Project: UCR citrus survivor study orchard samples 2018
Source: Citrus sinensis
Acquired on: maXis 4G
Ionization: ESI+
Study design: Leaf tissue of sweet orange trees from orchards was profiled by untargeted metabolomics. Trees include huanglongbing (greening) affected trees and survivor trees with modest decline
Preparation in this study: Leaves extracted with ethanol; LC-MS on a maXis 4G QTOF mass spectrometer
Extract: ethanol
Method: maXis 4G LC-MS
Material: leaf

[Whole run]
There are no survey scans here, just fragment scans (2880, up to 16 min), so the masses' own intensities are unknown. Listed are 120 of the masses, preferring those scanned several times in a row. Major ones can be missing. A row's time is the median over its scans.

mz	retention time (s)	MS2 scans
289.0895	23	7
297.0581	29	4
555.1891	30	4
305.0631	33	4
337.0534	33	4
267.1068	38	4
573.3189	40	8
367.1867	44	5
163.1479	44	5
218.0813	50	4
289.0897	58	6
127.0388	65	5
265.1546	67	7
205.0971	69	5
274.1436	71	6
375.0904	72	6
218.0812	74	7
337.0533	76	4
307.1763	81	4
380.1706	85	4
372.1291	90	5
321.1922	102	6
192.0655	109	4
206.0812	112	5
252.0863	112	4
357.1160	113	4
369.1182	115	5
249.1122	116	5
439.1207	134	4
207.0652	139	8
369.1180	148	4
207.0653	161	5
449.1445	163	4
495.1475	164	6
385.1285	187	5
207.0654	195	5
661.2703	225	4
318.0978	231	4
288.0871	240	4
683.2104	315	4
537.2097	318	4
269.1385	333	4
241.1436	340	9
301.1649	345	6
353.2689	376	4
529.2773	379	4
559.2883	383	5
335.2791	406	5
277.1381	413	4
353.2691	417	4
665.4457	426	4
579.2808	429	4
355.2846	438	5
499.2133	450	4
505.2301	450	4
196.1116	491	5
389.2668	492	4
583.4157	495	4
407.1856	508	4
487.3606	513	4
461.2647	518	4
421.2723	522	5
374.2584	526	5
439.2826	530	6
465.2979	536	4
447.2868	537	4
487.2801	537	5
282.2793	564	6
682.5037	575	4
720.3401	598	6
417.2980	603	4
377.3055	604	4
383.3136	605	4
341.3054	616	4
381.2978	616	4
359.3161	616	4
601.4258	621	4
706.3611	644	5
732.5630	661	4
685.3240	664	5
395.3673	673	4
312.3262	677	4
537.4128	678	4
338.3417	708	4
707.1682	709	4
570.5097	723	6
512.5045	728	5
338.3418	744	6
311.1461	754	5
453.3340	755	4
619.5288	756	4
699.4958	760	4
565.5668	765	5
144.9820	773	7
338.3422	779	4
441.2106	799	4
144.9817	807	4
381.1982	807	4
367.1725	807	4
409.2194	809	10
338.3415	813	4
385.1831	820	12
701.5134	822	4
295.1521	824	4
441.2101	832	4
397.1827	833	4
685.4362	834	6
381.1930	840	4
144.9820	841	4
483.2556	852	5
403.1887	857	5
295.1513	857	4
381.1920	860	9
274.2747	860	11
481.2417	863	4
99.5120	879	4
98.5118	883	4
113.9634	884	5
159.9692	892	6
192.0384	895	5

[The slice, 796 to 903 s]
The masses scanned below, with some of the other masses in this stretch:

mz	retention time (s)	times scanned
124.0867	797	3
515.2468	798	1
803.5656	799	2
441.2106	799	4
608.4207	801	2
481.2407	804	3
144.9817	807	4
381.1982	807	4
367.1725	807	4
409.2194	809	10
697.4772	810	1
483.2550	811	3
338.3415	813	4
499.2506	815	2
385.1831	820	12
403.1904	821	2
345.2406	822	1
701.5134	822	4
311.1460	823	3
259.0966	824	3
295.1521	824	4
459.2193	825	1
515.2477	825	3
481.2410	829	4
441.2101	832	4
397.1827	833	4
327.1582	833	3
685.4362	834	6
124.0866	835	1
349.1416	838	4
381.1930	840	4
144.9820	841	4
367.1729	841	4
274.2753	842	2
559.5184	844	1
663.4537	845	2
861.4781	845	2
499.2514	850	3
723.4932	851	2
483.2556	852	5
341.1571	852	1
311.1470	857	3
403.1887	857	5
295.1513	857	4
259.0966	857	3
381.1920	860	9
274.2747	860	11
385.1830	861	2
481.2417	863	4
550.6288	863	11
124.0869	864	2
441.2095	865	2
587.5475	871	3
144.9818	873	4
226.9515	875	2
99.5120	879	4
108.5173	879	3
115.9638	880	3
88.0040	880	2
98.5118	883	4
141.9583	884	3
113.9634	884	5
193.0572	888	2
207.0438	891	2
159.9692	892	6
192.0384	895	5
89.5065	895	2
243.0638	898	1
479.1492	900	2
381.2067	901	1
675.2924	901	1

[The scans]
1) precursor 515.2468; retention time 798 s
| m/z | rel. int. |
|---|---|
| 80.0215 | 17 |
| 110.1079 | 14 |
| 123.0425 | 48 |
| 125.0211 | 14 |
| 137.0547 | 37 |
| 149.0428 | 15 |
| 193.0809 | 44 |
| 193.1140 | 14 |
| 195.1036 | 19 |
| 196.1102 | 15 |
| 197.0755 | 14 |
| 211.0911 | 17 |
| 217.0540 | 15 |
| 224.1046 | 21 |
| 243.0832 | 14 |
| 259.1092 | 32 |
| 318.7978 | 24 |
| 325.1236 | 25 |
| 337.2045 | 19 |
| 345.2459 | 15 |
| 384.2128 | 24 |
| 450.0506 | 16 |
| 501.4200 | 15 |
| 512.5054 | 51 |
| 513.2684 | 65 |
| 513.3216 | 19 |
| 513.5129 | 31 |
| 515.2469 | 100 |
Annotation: No confident match or formula.

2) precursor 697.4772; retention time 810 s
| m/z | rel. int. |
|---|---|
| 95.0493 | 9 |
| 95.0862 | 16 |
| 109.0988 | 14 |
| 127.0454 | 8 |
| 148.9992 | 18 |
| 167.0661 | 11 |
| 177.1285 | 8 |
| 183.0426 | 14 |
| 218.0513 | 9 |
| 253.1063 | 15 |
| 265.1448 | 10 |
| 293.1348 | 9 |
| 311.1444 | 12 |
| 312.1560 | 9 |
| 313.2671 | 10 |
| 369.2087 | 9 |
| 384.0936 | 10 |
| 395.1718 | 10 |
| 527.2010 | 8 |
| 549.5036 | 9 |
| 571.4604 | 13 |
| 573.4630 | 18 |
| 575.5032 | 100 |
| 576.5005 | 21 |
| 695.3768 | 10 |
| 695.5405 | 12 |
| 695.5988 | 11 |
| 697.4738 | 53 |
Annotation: Small ions: 95.0862 C7H11+, 95.0493 C6H7O+.

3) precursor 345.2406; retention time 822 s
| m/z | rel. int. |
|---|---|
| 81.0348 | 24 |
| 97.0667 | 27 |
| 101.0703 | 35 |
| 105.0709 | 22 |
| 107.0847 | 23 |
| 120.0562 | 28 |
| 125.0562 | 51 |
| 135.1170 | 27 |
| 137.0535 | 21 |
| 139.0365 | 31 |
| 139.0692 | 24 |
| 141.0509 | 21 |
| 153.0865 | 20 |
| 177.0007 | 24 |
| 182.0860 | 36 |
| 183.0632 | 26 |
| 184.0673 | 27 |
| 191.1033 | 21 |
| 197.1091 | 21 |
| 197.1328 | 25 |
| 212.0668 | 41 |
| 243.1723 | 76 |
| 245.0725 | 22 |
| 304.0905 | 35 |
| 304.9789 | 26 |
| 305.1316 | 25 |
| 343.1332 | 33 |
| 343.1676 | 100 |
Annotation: Best ion formula, uncertain: C20H34NaO3+. This scan alone may not settle the call. Much of the strong signal is not assigned to this ion.

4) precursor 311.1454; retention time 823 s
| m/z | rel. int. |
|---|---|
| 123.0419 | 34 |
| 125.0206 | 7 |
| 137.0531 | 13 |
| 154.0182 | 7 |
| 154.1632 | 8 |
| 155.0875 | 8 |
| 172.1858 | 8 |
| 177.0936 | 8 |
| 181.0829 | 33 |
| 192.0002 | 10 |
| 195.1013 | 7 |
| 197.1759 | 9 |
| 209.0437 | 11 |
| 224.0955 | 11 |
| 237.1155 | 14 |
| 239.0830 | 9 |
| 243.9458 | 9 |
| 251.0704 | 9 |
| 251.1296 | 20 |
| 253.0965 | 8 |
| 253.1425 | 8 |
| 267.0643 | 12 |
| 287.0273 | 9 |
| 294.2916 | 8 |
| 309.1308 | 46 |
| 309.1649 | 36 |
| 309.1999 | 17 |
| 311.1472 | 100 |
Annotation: Best ion formula, uncertain: C14H24NaO6+. This scan alone may not settle the call.

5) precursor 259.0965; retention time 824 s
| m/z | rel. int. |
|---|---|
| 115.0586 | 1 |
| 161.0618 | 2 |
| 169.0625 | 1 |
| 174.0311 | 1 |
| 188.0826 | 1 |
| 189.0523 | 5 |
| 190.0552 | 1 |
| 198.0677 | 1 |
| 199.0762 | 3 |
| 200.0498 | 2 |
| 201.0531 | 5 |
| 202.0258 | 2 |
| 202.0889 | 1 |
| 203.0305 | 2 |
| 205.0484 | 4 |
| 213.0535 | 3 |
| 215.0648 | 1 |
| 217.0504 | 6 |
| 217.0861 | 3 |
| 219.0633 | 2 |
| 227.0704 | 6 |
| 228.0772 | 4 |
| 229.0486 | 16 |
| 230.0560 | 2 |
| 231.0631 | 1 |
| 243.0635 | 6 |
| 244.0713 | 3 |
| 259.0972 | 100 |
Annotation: The ion is C15H15O4+. This scan alone may not settle the call.
Candidates for C15H14O4 [M+H]+, with the chance of each:
- Xanthoxyletin, COc1c2c(cc3oc(=O)ccc13)OC(C)(C)C=C2, p=17%
- Alloxanthoxyletin, COc1cc2oc(=O)ccc2c2c1C=CC(C)(C)O2, p=8%
- 5-Methoxyseselin, COc1cc2c(c3oc(=O)ccc13)C=CC(C)(C)O2, p=7%
- something else, p=68%
Annotated peaks:
- 259.0972: C15H15O4+ (precursor)
- 229.0486: C13H9O4+ (C2H6 lost)
- 228.0772: C14H12O3+•
- 227.0704: C14H11O3+ (CH4O lost)
- 217.0861: C13H13O3+ (C2H2O lost)
- 217.0504: C12H9O4+ (C3H6 lost)
- 202.0258: C11H6O4+•
- 199.0762: C13H11O2+ (C2H4O2 lost)

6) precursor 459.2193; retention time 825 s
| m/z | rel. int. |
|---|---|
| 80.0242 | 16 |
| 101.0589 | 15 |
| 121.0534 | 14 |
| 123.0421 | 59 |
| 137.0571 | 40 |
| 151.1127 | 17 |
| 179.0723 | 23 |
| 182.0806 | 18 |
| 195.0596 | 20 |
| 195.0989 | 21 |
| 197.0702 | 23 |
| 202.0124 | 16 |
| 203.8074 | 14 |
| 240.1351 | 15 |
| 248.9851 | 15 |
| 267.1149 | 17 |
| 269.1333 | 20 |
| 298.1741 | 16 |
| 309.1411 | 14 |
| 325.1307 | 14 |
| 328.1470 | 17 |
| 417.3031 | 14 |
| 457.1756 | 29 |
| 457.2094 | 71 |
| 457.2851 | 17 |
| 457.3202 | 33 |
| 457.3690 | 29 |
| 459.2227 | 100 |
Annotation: Small ions: 80.0242 C3H2N3+.

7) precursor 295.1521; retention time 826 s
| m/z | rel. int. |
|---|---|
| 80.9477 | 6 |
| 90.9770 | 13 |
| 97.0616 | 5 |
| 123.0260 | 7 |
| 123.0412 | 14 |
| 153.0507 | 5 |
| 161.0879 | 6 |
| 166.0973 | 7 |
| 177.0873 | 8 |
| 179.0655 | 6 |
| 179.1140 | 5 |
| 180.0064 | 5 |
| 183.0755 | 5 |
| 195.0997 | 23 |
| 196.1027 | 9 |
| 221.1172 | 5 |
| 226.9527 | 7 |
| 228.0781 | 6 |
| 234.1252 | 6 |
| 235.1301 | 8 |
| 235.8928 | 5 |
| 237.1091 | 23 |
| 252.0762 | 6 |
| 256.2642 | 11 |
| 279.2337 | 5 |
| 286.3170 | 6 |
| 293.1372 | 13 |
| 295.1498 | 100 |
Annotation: Best ion formula, uncertain: C14H24NaO5+. This scan alone may not settle the call.

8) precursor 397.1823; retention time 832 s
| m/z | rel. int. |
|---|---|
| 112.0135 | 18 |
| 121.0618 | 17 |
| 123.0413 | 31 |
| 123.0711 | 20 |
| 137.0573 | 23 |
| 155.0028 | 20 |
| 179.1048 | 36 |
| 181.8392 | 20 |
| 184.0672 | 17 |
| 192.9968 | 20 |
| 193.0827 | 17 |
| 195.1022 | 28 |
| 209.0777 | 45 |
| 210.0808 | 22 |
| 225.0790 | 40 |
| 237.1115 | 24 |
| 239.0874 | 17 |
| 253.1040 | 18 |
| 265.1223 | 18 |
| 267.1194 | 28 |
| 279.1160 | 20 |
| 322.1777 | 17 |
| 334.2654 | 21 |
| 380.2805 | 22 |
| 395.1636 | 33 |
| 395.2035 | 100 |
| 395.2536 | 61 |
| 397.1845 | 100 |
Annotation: Best ion formula, uncertain: C18H30NaO8+. This scan alone may not settle the call.

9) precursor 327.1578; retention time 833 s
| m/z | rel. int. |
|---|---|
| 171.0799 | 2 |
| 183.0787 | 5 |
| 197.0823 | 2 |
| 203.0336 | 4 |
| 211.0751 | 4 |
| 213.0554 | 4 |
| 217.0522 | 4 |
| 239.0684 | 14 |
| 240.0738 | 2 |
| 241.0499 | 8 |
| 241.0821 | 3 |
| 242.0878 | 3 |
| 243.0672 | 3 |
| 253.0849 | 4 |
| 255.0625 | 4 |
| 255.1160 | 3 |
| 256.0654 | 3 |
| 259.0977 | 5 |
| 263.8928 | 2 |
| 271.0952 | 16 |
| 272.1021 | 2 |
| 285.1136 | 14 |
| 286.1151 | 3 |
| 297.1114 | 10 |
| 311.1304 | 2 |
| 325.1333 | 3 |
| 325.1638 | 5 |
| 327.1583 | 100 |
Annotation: The ion is C20H23O4+. This scan alone may not settle the call.

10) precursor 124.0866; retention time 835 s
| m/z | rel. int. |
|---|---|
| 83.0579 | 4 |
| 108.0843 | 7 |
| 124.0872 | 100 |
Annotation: The ion is C6H10N3+. This scan alone may not settle the call.

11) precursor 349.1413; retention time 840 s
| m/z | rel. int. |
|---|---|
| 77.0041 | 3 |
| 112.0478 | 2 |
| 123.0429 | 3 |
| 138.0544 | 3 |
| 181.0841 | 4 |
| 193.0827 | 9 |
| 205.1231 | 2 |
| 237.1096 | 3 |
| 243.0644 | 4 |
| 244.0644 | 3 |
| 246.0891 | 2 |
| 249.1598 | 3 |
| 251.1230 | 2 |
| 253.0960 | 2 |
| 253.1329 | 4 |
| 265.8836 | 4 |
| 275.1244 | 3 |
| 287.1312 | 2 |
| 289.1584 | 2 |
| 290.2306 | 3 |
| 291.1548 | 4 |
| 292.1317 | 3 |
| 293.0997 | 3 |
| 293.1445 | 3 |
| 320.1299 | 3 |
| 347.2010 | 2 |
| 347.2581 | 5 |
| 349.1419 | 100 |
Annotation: Best ion formula, uncertain: C20H22NaO4+.

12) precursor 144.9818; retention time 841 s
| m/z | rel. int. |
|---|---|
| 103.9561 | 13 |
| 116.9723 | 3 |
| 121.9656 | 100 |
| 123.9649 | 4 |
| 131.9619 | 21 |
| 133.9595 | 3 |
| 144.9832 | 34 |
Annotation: Reads as inorganic or metal-containing ion.

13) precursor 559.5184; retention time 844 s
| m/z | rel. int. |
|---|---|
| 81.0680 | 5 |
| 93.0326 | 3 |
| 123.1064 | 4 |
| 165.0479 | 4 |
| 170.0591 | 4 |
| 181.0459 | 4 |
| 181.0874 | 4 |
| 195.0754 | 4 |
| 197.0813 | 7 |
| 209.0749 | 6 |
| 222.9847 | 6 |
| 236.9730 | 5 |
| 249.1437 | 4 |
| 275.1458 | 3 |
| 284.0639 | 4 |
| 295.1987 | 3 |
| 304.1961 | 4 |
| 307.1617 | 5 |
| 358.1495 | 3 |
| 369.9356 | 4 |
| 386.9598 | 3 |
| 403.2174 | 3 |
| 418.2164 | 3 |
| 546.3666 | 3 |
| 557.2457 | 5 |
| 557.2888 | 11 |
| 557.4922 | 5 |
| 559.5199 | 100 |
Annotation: Best ion formula, uncertain: C34H68N2NaO2+. This ion alone may not settle the call.

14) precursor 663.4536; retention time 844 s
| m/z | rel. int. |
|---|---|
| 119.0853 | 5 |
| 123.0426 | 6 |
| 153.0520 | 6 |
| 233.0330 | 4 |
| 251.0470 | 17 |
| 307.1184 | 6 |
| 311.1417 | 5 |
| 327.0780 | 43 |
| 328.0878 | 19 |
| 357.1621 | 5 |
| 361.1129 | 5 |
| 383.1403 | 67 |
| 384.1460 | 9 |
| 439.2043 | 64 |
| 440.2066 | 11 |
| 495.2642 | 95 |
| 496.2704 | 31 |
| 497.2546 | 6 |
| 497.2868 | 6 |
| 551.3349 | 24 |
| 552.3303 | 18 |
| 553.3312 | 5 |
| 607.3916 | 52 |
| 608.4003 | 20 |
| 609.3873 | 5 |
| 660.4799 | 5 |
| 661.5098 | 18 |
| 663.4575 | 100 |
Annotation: [M+H]+ of C42H63O4P. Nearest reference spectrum Tris(2,4-di-tert-butylphenyl)phosphate, CC(C)(C)c1ccc(OP(=O)(Oc2ccc(C(C)(C)C)cc2C(C)(C)C)Oc2ccc(C(C)(C)C)cc2C(C)(C)C)c(C(C)(C)C)c1; the fit is partial, so an isomer is as likely. Belongs to Organic acids and derivatives / Organic phosphoric acids and derivatives.
Annotated peaks:
- 663.4575: C42H64O4P+ (precursor)
- 608.4003: C38H57O4P+•
- 607.3916: C38H56O4P+ (C4H8 lost)
- 495.2642: C30H40O4P+ (C12H24 lost)
- 439.2043: C26H32O4P+
- 383.1403: C22H24O4P+
- 327.0780: C18H16O4P+

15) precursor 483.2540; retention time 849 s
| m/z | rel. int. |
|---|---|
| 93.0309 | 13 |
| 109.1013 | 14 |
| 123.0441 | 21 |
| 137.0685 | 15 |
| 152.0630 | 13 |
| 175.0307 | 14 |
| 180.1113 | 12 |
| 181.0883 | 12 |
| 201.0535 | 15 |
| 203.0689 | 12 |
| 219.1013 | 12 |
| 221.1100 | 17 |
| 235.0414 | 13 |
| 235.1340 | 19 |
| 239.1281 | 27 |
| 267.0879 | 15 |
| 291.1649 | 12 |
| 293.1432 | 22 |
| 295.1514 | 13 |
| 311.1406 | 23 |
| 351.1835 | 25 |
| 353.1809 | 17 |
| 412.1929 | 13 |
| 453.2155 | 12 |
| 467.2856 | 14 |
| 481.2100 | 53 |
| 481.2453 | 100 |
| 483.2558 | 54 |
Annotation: Small ions: 123.0441 C7H7O2+, 109.1013 C8H13+.

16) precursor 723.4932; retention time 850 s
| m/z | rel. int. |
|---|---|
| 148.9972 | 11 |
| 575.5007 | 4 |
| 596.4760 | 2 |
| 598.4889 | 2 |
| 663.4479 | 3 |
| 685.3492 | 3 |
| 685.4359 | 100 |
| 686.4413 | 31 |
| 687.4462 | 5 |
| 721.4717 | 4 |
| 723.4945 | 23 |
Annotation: Best ion formula, uncertain: C41H72O8P+. This scan alone may not settle the call. Much of the strong signal is not assigned to this ion.

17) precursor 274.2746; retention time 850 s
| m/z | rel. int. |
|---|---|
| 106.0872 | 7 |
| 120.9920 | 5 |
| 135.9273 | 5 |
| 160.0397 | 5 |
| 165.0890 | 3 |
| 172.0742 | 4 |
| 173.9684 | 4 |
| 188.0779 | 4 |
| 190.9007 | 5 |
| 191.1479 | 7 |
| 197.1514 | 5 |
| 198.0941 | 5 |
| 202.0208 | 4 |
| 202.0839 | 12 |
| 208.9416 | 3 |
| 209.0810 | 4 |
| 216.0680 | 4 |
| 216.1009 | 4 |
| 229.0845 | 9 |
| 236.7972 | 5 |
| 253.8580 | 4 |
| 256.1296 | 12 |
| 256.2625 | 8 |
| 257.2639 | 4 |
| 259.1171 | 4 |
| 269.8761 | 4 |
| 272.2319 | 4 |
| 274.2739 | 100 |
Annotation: Best ion formula, uncertain: C16H36NO2+.

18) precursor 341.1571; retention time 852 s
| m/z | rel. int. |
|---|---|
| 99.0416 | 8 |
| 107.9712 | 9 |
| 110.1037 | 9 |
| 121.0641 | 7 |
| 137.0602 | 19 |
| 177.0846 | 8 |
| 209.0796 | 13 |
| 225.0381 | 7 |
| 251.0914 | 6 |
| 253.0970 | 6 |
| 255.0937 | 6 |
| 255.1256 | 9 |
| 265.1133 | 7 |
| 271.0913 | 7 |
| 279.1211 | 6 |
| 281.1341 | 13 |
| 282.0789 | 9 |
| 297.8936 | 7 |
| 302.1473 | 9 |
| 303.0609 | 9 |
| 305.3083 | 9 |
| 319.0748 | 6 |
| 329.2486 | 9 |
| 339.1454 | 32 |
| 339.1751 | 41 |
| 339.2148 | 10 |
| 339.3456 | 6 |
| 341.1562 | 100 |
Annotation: Small ions: 137.0602 C8H9O2+.

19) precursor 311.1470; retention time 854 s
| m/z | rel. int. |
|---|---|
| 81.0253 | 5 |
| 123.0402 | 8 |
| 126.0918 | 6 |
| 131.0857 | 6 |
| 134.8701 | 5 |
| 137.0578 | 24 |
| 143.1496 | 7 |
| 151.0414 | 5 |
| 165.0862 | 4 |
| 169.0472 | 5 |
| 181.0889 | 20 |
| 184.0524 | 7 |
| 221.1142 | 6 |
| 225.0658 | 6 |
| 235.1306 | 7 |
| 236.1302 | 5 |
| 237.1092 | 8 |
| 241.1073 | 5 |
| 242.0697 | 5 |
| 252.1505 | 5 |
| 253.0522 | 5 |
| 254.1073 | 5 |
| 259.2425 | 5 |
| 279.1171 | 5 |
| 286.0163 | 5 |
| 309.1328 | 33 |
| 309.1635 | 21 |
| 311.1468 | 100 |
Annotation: Best ion formula, uncertain: C14H24NaO6+. This scan alone may not settle the call.

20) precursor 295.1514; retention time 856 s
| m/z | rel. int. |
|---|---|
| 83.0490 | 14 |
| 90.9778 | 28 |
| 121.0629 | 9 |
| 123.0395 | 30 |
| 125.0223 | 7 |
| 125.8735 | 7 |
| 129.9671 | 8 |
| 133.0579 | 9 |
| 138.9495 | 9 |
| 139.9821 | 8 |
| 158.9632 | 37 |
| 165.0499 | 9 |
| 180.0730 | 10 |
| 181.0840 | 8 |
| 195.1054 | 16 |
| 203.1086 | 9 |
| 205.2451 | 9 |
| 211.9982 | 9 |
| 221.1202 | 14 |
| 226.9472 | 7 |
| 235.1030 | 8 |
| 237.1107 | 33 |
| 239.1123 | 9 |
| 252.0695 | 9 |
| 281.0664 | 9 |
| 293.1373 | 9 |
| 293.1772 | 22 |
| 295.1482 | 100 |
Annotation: Small ions: 83.0490 C5H7O+.

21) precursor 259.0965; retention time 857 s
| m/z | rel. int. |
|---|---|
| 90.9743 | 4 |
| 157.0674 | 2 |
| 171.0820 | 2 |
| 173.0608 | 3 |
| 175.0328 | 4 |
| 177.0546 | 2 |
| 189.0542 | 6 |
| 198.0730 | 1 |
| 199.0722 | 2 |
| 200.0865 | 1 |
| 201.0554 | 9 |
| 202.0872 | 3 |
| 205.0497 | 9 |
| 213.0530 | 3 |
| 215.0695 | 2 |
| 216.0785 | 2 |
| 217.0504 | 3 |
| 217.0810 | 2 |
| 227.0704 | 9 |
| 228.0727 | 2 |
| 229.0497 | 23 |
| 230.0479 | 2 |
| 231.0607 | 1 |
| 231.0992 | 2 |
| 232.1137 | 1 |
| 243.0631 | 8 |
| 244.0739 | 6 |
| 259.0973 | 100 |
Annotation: Likely formula C15H14O4 ([M+H]+, ion C15H15O4+).
Candidates for C15H14O4 [M+H]+, with the chance of each:
- Xanthoxyletin, COc1c2c(cc3oc(=O)ccc13)OC(C)(C)C=C2, p=24%
- 5-Methoxyseselin, COc1cc2c(c3oc(=O)ccc13)C=CC(C)(C)O2, p=7%
- something else, p=69%
Annotated peaks:
- 259.0973: C15H15O4+ (precursor)
- 244.0739: C14H12O4+•
- 229.0497: C13H9O4+ (C2H6 lost)
- 227.0704: C14H11O3+ (CH4O lost)
- 217.0504: C12H9O4+ (C3H6 lost)
- 215.0695: C13H11O3+ (C2H4O lost)
- 205.0497: C11H9O4+ (C4H6 lost)
- 201.0554: C12H9O3+ (C3H6O lost)
- 189.0542: C11H9O3+ (C4H6O lost)
- 177.0546: C10H9O3+ (C5H6O lost)

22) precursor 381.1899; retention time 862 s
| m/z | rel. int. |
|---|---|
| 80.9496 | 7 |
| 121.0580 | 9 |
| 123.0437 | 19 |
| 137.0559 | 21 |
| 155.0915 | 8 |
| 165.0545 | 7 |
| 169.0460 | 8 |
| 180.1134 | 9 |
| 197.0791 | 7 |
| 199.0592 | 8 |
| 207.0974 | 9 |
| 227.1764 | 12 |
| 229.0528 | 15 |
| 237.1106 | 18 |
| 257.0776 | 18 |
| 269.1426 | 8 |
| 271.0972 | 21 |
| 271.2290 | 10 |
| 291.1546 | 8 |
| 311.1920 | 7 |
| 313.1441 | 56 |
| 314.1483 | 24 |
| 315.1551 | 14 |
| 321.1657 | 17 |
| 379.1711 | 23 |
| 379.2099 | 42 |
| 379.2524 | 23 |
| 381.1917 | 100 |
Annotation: Best ion formula, uncertain: C20H29O7+. This scan alone may not settle the call.

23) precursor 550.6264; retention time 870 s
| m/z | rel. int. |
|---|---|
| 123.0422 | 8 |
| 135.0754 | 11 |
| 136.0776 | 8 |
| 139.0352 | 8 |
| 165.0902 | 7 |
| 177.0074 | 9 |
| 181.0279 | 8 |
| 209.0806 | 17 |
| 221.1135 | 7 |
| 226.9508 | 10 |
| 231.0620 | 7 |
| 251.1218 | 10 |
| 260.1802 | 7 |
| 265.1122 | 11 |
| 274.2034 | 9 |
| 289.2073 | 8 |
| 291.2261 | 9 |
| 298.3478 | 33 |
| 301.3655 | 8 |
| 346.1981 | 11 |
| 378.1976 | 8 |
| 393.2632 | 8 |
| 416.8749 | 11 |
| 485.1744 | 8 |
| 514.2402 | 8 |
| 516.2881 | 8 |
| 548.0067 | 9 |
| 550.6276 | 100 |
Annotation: Best ion formula, uncertain: C38H80N+. This scan alone may not settle the call.

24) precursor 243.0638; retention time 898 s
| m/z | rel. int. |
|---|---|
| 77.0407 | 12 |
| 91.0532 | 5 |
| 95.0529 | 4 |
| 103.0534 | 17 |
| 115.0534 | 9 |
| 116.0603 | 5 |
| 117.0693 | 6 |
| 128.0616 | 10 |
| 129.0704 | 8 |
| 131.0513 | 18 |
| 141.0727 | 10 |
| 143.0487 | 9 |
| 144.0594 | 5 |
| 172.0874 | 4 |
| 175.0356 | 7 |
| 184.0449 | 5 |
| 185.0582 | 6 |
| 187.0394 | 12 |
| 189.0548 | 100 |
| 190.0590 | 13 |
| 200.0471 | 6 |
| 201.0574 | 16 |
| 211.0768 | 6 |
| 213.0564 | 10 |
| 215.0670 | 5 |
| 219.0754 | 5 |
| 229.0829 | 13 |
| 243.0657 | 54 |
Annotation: Small ions: 129.0704 C10H9+, 117.0693 C9H9+.

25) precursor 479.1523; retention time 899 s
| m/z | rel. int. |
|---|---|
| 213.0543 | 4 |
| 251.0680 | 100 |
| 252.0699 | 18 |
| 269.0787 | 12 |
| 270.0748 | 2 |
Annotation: No confident match or formula.

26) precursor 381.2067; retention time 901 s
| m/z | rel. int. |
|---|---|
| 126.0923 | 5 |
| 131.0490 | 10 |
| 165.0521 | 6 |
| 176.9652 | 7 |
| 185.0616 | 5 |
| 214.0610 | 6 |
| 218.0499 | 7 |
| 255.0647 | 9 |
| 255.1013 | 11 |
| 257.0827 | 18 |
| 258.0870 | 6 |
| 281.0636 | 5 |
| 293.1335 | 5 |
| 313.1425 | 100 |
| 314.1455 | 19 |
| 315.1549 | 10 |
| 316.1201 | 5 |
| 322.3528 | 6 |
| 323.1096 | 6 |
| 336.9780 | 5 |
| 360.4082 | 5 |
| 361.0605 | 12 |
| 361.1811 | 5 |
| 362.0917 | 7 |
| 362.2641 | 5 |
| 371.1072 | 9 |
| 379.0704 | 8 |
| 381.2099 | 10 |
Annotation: Ranked ion formulas (unconfirmed): C24H29O4+ 0.11.

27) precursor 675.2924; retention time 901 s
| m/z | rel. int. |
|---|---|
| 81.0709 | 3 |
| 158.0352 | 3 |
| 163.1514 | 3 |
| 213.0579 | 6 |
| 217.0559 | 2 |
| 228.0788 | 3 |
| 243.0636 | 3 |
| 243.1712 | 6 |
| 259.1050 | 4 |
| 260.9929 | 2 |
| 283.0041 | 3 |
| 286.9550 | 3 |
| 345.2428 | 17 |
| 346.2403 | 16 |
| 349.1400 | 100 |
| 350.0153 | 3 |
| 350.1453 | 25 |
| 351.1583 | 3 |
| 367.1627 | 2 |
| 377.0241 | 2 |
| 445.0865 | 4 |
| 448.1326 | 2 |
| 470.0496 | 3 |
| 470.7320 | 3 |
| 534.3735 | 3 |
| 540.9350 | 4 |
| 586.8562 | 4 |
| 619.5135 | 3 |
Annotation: Best ion formula, uncertain: C40H44NaO8+.
Annotated peaks:
- 349.1400: C20H22NaO4+
- 345.2428: C22H33O3+
- 243.1712: C15H24NaO+

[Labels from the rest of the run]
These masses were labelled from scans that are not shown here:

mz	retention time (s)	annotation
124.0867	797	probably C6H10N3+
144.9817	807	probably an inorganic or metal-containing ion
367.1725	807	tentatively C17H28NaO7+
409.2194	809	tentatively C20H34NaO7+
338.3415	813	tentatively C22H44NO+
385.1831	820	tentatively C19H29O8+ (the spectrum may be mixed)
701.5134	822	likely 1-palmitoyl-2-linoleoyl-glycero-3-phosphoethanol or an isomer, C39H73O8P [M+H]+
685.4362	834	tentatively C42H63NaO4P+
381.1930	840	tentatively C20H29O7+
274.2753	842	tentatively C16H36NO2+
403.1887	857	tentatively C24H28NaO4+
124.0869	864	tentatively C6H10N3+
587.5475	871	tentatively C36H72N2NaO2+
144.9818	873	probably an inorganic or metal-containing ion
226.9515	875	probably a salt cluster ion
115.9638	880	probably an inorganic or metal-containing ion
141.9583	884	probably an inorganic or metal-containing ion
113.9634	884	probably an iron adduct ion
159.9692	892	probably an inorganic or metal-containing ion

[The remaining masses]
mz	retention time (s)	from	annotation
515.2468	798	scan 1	unlabelled
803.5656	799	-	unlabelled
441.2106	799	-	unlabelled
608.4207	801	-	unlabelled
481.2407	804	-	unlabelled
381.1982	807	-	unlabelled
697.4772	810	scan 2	unlabelled
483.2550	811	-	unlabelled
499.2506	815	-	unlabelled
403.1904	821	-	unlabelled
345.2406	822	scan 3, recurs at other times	tentatively C20H34NaO3+ (the spectrum may be mixed) (perhaps background, or a peak's tail)
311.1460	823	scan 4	tentatively C14H24NaO6+
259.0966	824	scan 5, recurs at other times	probably C15H15O4+ (perhaps background, or a peak's tail)
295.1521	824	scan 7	tentatively C14H24NaO5+
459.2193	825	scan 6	unlabelled
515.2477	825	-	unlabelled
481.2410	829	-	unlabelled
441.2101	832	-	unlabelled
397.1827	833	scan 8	tentatively C18H30NaO8+
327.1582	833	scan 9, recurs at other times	probably C20H23O4+ (perhaps background, or a peak's tail)
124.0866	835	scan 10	probably C6H10N3+
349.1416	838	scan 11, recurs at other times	tentatively C20H22NaO4+ (perhaps background, or a peak's tail)
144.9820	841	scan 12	probably an inorganic or metal-containing ion
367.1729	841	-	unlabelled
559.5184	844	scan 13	tentatively C34H68N2NaO2+
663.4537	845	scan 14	tentatively Tris(2,4-di-tert-butylphenyl)phosphate or an isomer, C42H63O4P [M+H]+, usually a lab contaminant
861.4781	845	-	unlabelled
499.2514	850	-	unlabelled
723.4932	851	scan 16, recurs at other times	tentatively C41H72O8P+ (the spectrum may be mixed) (perhaps background, or a peak's tail)
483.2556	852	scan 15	unlabelled
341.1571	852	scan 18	unlabelled
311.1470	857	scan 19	tentatively C14H24NaO6+
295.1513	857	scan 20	unlabelled
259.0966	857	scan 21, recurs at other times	probably C15H14O4 [M+H]+ (perhaps background, or a peak's tail)
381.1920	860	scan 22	tentatively C20H29O7+
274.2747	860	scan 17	tentatively C16H36NO2+
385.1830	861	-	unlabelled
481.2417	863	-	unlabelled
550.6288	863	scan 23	tentatively C38H80N+
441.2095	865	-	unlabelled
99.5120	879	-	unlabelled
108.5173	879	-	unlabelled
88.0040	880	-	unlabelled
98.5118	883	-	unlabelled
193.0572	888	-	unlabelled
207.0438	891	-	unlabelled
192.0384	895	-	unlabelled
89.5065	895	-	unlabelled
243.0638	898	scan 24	unlabelled
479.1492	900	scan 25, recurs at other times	unlabelled (perhaps background, or a peak's tail)
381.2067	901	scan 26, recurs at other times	unlabelled (perhaps background, or a peak's tail)
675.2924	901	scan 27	tentatively C40H44NaO8+